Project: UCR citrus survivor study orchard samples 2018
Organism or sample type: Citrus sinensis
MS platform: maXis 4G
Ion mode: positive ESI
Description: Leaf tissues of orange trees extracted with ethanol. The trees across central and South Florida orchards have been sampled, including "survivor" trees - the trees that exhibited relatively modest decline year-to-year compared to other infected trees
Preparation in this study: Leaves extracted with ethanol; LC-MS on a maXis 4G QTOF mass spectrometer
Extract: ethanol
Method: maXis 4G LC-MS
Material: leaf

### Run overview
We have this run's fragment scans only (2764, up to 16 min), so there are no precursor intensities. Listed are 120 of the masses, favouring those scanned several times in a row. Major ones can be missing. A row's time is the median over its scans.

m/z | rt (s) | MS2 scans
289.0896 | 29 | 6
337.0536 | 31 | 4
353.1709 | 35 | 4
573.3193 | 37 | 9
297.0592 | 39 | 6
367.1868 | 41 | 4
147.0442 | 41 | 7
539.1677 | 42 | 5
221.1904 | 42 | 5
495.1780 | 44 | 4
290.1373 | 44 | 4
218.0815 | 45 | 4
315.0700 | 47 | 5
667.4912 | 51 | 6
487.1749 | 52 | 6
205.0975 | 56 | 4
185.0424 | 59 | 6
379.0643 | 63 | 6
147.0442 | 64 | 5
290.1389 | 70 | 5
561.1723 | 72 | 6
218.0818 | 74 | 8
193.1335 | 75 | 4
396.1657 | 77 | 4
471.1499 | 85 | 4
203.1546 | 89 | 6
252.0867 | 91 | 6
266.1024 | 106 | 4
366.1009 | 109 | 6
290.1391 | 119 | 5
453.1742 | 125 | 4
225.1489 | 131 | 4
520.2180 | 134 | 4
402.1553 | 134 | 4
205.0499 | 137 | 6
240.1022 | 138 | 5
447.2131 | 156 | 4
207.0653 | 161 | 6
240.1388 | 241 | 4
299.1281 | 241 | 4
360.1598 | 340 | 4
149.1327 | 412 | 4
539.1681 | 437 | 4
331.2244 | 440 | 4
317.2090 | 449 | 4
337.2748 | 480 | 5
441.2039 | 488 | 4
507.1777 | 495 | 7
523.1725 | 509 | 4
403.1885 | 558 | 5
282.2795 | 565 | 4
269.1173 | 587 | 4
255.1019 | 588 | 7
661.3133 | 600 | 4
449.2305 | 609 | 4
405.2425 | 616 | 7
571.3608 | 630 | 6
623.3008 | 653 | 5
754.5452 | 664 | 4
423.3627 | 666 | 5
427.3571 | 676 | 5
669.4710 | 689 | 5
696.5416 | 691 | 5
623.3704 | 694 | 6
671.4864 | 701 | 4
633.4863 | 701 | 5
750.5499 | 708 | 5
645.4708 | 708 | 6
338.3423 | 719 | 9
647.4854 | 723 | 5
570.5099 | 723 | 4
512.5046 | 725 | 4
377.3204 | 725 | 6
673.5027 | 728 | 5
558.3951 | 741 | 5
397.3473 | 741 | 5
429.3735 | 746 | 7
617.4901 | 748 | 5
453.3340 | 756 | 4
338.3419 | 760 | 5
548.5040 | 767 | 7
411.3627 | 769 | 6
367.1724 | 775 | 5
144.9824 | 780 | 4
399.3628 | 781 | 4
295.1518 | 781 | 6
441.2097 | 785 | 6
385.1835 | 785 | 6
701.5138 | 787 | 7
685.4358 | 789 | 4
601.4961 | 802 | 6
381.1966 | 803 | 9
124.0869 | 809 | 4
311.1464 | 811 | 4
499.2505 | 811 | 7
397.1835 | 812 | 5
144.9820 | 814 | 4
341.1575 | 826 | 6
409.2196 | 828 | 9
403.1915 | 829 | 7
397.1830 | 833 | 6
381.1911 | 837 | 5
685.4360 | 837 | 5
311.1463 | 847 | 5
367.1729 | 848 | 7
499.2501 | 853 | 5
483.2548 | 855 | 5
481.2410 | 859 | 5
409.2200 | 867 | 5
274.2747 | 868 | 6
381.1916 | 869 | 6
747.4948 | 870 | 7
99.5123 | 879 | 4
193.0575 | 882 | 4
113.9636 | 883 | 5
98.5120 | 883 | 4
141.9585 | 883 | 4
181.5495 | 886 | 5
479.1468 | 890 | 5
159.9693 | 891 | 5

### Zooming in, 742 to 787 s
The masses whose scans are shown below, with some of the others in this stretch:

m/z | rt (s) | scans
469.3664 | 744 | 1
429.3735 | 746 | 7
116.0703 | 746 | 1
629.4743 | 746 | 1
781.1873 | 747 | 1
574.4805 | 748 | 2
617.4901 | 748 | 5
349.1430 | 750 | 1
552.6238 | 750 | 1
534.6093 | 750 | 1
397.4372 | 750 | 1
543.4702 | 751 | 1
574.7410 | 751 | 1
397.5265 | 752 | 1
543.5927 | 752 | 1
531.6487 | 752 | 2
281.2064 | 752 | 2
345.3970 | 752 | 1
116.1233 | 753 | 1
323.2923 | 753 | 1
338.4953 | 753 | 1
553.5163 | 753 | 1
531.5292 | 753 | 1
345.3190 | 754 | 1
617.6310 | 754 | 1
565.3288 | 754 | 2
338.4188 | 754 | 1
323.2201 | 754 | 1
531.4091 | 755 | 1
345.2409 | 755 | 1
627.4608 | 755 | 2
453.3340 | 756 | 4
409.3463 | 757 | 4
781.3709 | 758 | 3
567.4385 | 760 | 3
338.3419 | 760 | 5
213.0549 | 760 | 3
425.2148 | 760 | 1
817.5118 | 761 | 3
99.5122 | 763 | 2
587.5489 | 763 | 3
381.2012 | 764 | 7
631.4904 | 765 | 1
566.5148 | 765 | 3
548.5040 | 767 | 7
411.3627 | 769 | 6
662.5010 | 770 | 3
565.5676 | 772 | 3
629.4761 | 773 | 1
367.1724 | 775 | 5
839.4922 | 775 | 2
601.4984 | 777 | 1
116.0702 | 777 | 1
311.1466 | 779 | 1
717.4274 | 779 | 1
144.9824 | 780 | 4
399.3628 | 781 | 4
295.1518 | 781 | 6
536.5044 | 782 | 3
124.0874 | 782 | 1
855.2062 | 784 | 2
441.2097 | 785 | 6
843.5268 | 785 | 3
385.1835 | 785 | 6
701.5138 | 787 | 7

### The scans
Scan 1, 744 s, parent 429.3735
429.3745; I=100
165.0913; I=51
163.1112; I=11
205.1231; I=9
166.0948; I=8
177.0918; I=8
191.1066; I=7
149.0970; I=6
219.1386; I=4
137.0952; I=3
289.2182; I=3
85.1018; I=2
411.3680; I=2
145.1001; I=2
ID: The ion is C29H49O2+. Class: Prenol lipids.
Peak formulas, by exact mass: 85.1018 = C6H13+; 137.0952 = C9H13O+; 149.0970 = C10H13O+; 163.1112 = C11H15O+; 165.0913 = C10H13O2+; 177.0918 = C11H13O2+; 191.1066 = C12H15O2+; 205.1231 = C13H17O2+; 219.1386 = C14H19O2+; 429.3745 = precursor
Candidates for C29H48O2 [M+H]+, with the chance of each: 0.26 Cc1c(C)c2c(c(C)c1O)CCC(C)(C=CCC(C)CCCC(C)CCCC(C)C)O2; 0.74 none of these

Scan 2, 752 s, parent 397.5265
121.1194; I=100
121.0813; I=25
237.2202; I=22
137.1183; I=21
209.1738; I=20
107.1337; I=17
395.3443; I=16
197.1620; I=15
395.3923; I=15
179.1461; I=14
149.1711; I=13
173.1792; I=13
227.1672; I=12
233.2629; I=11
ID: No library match. No confident formula.

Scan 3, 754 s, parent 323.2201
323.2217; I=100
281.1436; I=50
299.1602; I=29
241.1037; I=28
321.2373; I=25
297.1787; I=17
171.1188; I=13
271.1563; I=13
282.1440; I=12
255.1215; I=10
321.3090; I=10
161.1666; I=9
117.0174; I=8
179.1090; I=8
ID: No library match. No confident formula. Neutral losses: C6H10O5 to 161.1666.

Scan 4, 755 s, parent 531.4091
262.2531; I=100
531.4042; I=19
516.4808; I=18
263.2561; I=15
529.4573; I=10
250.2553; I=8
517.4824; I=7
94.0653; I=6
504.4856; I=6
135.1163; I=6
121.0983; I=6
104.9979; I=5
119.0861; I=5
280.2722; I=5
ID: The ion is C30H59O5S+. A better scan would help confirm this. Some main peaks are unassigned, so the spectrum may be mixed.

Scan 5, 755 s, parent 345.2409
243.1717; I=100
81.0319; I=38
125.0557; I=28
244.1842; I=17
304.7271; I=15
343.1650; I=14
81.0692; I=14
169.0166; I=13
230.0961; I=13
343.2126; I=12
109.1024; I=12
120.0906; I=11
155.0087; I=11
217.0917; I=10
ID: Tentative composition C20H34NaO3+. A better scan would help confirm this.

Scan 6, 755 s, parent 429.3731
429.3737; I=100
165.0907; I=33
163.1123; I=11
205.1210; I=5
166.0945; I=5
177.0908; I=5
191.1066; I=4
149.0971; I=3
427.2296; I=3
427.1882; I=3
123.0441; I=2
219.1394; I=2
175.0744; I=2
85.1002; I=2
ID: The ion is C29H49O2+. Class: Prenol lipids.
Peak formulas, by exact mass: 85.1002 = C6H13+; 123.0441 = C7H7O2+; 163.1123 = C11H15O+; 165.0907 = C10H13O2+; 175.0744 = C11H11O2+; 177.0908 = C11H13O2+; 191.1066 = C12H15O2+; 429.3737 = precursor
Candidates for C29H48O2 [M+H]+, with the chance of each: 0.26 Cc1c(C)c2c(c(C)c1O)CCC(C)(C=CCC(C)CCCC(C)CCCC(C)C)O2; 0.74 none of these

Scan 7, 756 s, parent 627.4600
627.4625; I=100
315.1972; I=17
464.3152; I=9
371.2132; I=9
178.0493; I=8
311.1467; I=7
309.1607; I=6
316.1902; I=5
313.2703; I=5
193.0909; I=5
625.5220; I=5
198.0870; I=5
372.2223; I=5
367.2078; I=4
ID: Tentative composition C37H64NaO6+. A better scan would help confirm this.

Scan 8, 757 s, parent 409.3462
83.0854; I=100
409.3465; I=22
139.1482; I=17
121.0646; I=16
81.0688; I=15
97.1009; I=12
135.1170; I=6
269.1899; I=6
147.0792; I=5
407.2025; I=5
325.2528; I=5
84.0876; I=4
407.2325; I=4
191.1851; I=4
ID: Likely formula C29H44O ([M+H]+, ion C29H45O+). Class: Steroids and steroid derivatives.
Peak formulas, by exact mass: 81.0688 = C6H9+; 83.0854 = C6H11+; 97.1009 = C7H13+; 121.0646 = C8H9O+; 135.1170 = C10H15+; 139.1482 = C10H19+; 269.1899 = C19H25O+; 325.2528 = C23H33O+ loss of C6H12; 409.3465 = precursor
Candidates for C29H44O [M+H]+, with the chance of each: 0.53 CCC(C=CC(C)C1CCC2C3CCC4=CC(=O)C=CC4(C)C3CCC12C)C(C)C; 0.07 CCC(C=CC(C)C1CCC2C3CCC4=CC=CC(=O)C4(C)C3CCC12C)C(C)C; 0.04 CCC(C=CC(C)C1CCC2C3CC(=O)C4=CC=CCC4(C)C3CCC12C)C(C)C; 0.36 none of these

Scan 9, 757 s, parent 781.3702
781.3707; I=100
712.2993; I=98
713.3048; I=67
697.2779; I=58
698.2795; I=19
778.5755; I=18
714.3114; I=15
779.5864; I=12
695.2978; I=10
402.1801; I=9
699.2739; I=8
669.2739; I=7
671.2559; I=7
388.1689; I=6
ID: Tentative composition C48H54NaO8+. Another ion of the same compound would help confirm this.
Peak formulas, by exact mass: 697.2779 = C42H42NaO8+ loss of C6H12; 712.2993 = C43H45NaO8+•; 713.3048 = C43H46NaO8+ loss of C5H8; 781.3707 = precursor

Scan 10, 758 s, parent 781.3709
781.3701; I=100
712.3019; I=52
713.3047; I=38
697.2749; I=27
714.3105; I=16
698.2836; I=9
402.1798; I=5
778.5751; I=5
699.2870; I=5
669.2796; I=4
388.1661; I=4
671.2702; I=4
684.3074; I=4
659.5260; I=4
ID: Likely formula C48H54O8 ([M+Na]+, ion C48H54NaO8+).
Peak formulas, by exact mass: 669.2796 = C41H42NaO7+; 697.2749 = C42H42NaO8+ loss of C6H12; 698.2836 = C42H43NaO8+•; 712.3019 = C43H45NaO8+•; 713.3047 = C43H46NaO8+ loss of C5H8; 781.3701 = precursor
Candidates for C48H54O8 [M+Na]+, with the chance of each: 0.23 Marshdimerin, C=CC(C)(C)Oc1c2c(c(Oc3c4c(c(C(C)(C)C=C)c5oc(=O)c(C(C)(C)C=C)cc35)OC(C)(C)C=C4)c3oc(=O)c(C(C)(C)C=C)cc13)OC(C)(C)C=C2; 0.03 C=CC(C)(C)c1cc2c3c4c(c(C(C)(C)C=C)c2oc1=O)OC(C)(C)C1Oc2c5c(c(C(C)(C)C=C)c6oc(=O)c(C(C)(C)C=C)cc26)OC(C)(C)C(O3)C5C41; 0.74 none of these

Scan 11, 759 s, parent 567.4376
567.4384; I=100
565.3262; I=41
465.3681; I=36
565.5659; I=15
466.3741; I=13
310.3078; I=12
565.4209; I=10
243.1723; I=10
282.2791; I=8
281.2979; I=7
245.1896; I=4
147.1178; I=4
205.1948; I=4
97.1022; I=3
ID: Likely formula C35H60O4 ([M+Na]+, ion C35H60NaO4+).

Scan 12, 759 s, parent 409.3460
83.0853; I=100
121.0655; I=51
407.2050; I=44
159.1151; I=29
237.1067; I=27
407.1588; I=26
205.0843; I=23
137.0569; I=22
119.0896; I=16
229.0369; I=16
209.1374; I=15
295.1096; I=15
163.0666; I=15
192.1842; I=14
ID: The ion is C29H45O+. A better scan would help confirm this. Some main peaks are unassigned, so the spectrum may be mixed.

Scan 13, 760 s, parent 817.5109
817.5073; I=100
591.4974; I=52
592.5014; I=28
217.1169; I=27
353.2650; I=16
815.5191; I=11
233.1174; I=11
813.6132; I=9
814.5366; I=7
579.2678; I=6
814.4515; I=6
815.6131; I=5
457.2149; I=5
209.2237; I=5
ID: Tentative composition C46H73O12+. Another ion of the same compound would help confirm this.
Peak formulas, by exact mass: 233.1174 = C14H17O3+; 591.4974 = C37H67O5+; 592.5014 = C44H64+•; 817.5073 = precursor

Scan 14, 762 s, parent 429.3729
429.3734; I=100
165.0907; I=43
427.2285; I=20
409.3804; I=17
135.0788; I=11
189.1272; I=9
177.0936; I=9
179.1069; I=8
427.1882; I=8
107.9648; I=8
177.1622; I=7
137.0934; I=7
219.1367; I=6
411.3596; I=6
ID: The ion is C29H49O2+.

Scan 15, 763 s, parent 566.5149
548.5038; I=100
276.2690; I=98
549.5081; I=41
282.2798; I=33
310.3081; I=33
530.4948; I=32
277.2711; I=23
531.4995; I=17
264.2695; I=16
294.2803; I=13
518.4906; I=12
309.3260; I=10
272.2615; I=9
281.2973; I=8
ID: Likely formula C35H67NO4 ([M+H]+, ion C35H68NO4+).
Peak formulas, by exact mass: 264.2695 = C18H34N+; 276.2690 = C19H34N+; 282.2798 = C18H36NO+; 294.2803 = C19H36NO+; 518.4906 = C34H64NO2+ loss of CH4O2; 530.4948 = C35H64NO2+ loss of 2 H2O; 531.4995 = C35H65NO2+•; 548.5038 = C35H66NO3+ loss of H2O

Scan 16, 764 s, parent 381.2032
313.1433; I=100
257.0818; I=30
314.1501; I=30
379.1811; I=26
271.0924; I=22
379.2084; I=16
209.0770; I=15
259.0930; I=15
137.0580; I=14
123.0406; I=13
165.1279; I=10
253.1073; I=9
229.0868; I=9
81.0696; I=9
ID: Tentative composition C22H30NaO4+.

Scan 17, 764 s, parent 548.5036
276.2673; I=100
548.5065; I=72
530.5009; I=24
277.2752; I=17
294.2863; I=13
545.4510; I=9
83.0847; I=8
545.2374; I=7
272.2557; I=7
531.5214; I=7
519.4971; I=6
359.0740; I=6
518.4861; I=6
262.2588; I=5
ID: Comes out with scan 15, and together they fit one molecule, C35H67NO4, as [M+H]+ there and [M+H-H2O]+ here. From this scan alone: Probably Cer 35:3;O2, C35H65NO3, as [M+H]+.
Peak formulas, by exact mass: 83.0847 = C6H11+; 276.2673 = C19H34N+; 548.5065 = precursor

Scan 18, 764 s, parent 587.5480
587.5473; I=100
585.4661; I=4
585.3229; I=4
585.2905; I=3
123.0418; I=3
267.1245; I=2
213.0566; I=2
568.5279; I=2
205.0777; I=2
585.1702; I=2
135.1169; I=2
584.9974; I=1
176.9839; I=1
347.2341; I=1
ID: Tentative composition C36H72N2NaO2+. Another ion of the same compound would help confirm this.

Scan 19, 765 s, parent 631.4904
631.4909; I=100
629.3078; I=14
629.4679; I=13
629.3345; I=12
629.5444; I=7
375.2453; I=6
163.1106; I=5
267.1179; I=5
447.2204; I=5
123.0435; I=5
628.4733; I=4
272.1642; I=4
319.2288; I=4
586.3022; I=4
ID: Tentative composition C39H67O6+. A better scan would help confirm this.

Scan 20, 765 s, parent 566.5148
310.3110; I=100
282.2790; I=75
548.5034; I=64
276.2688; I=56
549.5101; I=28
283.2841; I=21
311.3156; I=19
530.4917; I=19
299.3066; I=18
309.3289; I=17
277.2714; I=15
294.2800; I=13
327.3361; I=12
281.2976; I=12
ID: Likely formula C35H67NO4 ([M+H]+, ion C35H68NO4+).
Peak formulas, by exact mass: 276.2688 = C19H34N+; 282.2790 = C18H36NO+; 294.2800 = C19H36NO+; 310.3110 = C20H40NO+; 530.4917 = C35H64NO2+ loss of 2 H2O; 548.5034 = C35H66NO3+ loss of H2O

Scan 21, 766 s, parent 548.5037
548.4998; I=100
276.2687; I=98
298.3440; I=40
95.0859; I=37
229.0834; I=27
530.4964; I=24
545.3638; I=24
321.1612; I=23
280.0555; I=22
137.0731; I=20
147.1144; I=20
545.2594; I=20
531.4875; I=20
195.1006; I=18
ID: Elutes with scan 15, and the two masses fit one molecule, C35H67NO4, as [M+H]+ there and [M+H-H2O]+ here. Going by this scan only: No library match. No confident formula. Small ions: 95.0859 C7H11+.

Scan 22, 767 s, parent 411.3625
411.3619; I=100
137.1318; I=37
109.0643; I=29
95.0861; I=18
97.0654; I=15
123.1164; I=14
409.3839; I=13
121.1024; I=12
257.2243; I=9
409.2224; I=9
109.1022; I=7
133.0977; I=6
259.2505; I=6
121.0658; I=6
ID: The ion is C29H47O+.
Peak formulas, by exact mass: 95.0861 = C7H11+; 97.0654 = C6H9O+; 109.0643 = C7H9O+; 123.1164 = C9H15+; 137.1318 = C10H17+; 411.3619 = precursor

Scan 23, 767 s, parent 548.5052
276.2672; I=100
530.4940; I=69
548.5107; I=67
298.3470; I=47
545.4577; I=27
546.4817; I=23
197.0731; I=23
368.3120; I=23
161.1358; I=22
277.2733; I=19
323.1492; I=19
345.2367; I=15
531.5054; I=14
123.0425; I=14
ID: Elutes with scan 15, and together they fit one molecule, C35H67NO4, as [M+H]+ there and [M+H-H2O]+ here. From this scan alone: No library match. Tentative formulas, best first: C35H66NO3+ 0.57. If right, neutral C35H65NO3, [M+H]+. If C35H66NO3+: fragments: 530.4940 C35H64NO2+, 298.3470 C20H44N+, 276.2672 C19H34N+. Neutral losses: H2O to 530.4940.

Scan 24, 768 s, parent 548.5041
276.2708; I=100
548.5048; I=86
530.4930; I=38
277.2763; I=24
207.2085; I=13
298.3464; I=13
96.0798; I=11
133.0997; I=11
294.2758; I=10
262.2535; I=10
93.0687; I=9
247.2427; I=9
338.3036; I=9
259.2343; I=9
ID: Comes out with scan 15, and together they fit one molecule, C35H67NO4, as [M+H]+ there and [M+H-H2O]+ here. That would make the ion C35H66NO3+.

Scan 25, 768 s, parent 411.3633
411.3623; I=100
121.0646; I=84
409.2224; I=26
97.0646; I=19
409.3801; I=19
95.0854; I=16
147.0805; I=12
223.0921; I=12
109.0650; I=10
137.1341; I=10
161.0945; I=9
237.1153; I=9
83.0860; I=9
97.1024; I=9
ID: Likely formula C29H46O ([M+H]+, ion C29H47O+). A better scan would help confirm this.
Peak formulas, by exact mass: 83.0860 = C6H11+; 95.0854 = C7H11+; 97.0646 = C6H9O+; 109.0650 = C7H9O+; 121.0646 = C8H9O+; 147.0805 = C10H11O+; 411.3623 = precursor

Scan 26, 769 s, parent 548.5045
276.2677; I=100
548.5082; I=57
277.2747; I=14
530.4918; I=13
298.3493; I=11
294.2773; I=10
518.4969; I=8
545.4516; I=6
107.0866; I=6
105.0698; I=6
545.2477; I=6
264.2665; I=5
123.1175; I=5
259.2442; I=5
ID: Appears at about the same time as scan 15, and together they fit one molecule, C35H67NO4, as [M+H]+ there and [M+H-H2O]+ here. From this scan alone: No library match. Tentative formulas, best first: C35H66NO3+ 0.64. If right, neutral C35H65NO3, [M+H]+. If C35H66NO3+: peaks explained: 530.4918 C35H64NO2+, 276.2677 C19H34N+, 123.1175 C9H15+, 105.0698 C8H9+. Neutral losses: H2O to 530.4918.

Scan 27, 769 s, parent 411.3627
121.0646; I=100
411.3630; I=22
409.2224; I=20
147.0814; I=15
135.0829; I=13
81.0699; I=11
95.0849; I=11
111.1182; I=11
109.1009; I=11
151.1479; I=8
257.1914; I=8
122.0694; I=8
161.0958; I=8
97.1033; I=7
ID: Tentative composition C29H47O+. A better scan would help confirm this.
Peak formulas, by exact mass: 81.0699 = C6H9+; 95.0849 = C7H11+; 109.1009 = C8H13+; 121.0646 = C8H9O+; 151.1479 = C11H19+; 161.0958 = C11H13O+; 411.3630 = precursor

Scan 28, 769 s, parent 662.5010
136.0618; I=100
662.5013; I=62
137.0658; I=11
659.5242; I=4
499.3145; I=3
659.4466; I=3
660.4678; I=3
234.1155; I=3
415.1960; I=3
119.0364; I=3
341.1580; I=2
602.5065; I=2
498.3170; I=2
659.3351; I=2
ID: Likely formula C40H63N5O3 ([M+H]+, ion C40H64N5O3+). A better scan would help confirm this.
Peak formulas, by exact mass: 136.0618 = C5H6N5+; 662.5013 = precursor
Candidates for C40H63N5O3 [M+H]+, with the chance of each: 0.24 adenosylhopane, CC(CCC1OC(n2cnc3c(N)ncnc32)C(O)C1O)C1CCC2(C)C1CCC1(C)C2CCC2C3(C)CCCC(C)(C)C3CCC21C; 0.15 CC(CCC1OC(n2cnc3c(N)ncnc32)C(O)C1O)C1CC2CCC3(C)C(CCC4C5(C)CCCC(C)(C)C5CCC43C)C2(C)C1; 0.61 none of these

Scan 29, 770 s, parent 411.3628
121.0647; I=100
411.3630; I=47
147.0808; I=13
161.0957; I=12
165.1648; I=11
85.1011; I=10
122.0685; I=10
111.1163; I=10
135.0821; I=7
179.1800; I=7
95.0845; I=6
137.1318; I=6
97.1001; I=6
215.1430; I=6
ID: Likely formula C29H46O ([M+H]+, ion C29H47O+).
Peak formulas, by exact mass: 85.1011 = C6H13+; 95.0845 = C7H11+; 97.1001 = C7H13+; 111.1163 = C8H15+; 121.0647 = C8H9O+; 137.1318 = C10H17+; 147.0808 = C10H11O+; 161.0957 = C11H13O+; 179.1800 = C13H23+; 215.1430 = C15H19O+; 411.3630 = precursor

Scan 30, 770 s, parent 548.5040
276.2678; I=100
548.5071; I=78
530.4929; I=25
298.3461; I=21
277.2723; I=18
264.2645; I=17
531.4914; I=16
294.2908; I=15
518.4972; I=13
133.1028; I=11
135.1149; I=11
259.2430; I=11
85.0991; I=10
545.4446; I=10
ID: Comes out with scan 15, and the two masses fit one molecule, C35H67NO4, as [M+H]+ there and [M+H-H2O]+ here. Going by this scan only: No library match. Tentative formulas, best first: C35H66NO3+ 0.89. If right, neutral C35H65NO3, [M+H]+. If C35H66NO3+: assigned ions: 530.4929 C35H64NO2+, 298.3461 C20H44N+, 276.2678 C19H34N+, 259.2430 C19H31+. Neutral losses: H2O to 530.4929.

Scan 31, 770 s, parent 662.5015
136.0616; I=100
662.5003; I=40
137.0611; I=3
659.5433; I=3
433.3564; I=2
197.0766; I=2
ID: Tentative composition C40H64N5O3+.
Peak formulas, by exact mass: 136.0616 = C5H6N5+; 662.5003 = precursor

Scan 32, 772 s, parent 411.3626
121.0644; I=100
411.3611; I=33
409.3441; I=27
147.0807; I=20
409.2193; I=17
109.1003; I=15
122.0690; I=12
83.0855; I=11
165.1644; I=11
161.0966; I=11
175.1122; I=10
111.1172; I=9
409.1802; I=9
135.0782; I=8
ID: Tentative composition C29H47O+.
Peak formulas, by exact mass: 83.0855 = C6H11+; 109.1003 = C8H13+; 111.1172 = C8H15+; 121.0644 = C8H9O+; 147.0807 = C10H11O+; 161.0966 = C11H13O+; 165.1644 = C12H21+; 175.1122 = C12H15O+; 411.3611 = precursor

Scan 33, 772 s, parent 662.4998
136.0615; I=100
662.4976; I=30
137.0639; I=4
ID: Tentative composition C40H64N5O3+. A better scan would help confirm this.
Peak formulas, by exact mass: 136.0615 = C5H6N5+; 662.4976 = precursor

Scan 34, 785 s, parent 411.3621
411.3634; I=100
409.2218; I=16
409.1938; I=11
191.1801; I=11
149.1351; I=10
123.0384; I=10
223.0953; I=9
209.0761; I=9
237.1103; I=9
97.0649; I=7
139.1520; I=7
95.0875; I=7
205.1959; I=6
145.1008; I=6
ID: Tentative composition C29H47O+. A better scan would help confirm this.

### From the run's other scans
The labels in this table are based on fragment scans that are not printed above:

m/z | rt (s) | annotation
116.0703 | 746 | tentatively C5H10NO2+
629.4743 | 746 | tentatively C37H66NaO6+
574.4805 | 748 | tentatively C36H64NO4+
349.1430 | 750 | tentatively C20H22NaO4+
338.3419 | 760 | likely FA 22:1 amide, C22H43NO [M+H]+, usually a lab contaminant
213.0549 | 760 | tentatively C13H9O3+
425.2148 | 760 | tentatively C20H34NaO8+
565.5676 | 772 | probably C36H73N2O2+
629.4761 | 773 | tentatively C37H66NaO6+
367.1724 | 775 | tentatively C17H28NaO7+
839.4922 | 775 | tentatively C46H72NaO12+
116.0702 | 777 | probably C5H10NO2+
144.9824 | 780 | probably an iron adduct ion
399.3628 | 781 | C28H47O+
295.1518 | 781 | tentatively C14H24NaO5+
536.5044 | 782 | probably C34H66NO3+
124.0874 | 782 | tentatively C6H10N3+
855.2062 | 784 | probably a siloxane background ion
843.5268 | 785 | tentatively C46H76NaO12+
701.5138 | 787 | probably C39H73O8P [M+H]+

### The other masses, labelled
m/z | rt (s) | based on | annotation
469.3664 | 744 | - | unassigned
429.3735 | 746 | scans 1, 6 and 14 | C29H49O2+
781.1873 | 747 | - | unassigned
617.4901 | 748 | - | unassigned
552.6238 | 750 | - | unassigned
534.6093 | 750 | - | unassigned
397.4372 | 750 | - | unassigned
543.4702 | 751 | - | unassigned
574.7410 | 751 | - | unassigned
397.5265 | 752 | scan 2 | unassigned
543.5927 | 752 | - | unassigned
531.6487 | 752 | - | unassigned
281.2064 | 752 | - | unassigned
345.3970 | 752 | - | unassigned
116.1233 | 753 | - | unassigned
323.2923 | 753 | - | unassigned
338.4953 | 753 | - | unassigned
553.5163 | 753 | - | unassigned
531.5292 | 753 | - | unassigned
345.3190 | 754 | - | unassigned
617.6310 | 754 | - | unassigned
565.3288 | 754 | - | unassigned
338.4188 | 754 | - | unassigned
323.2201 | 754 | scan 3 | unassigned
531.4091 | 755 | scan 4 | probably C30H59O5S+ (the spectrum may be mixed)
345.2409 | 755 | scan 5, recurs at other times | tentatively C20H34NaO3+ (perhaps background, or a peak's tail)
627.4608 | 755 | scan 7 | tentatively C37H64NaO6+
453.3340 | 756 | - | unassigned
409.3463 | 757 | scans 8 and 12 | probably C29H44O [M+H]+
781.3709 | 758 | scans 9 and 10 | probably C48H54O8 [M+Na]+
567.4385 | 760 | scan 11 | probably C35H60O4 [M+Na]+
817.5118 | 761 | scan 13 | tentatively C46H73O12+
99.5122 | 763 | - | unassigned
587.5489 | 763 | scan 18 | tentatively C36H72N2NaO2+
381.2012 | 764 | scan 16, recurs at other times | tentatively C22H30NaO4+ (perhaps background, or a peak's tail)
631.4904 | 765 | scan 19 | tentatively C39H67O6+
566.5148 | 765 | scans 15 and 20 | probably C35H67NO4 [M+H]+
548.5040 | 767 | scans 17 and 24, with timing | likely Cer 35:3;O2, C35H65NO3 [M+H]+, though it may just be [M+H-H2O]+ of the molecule that gives 566.5148 (C35H67NO4)
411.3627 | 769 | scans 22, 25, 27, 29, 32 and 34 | probably C29H46O [M+H]+
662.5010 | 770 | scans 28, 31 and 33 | probably C40H63N5O3 [M+H]+
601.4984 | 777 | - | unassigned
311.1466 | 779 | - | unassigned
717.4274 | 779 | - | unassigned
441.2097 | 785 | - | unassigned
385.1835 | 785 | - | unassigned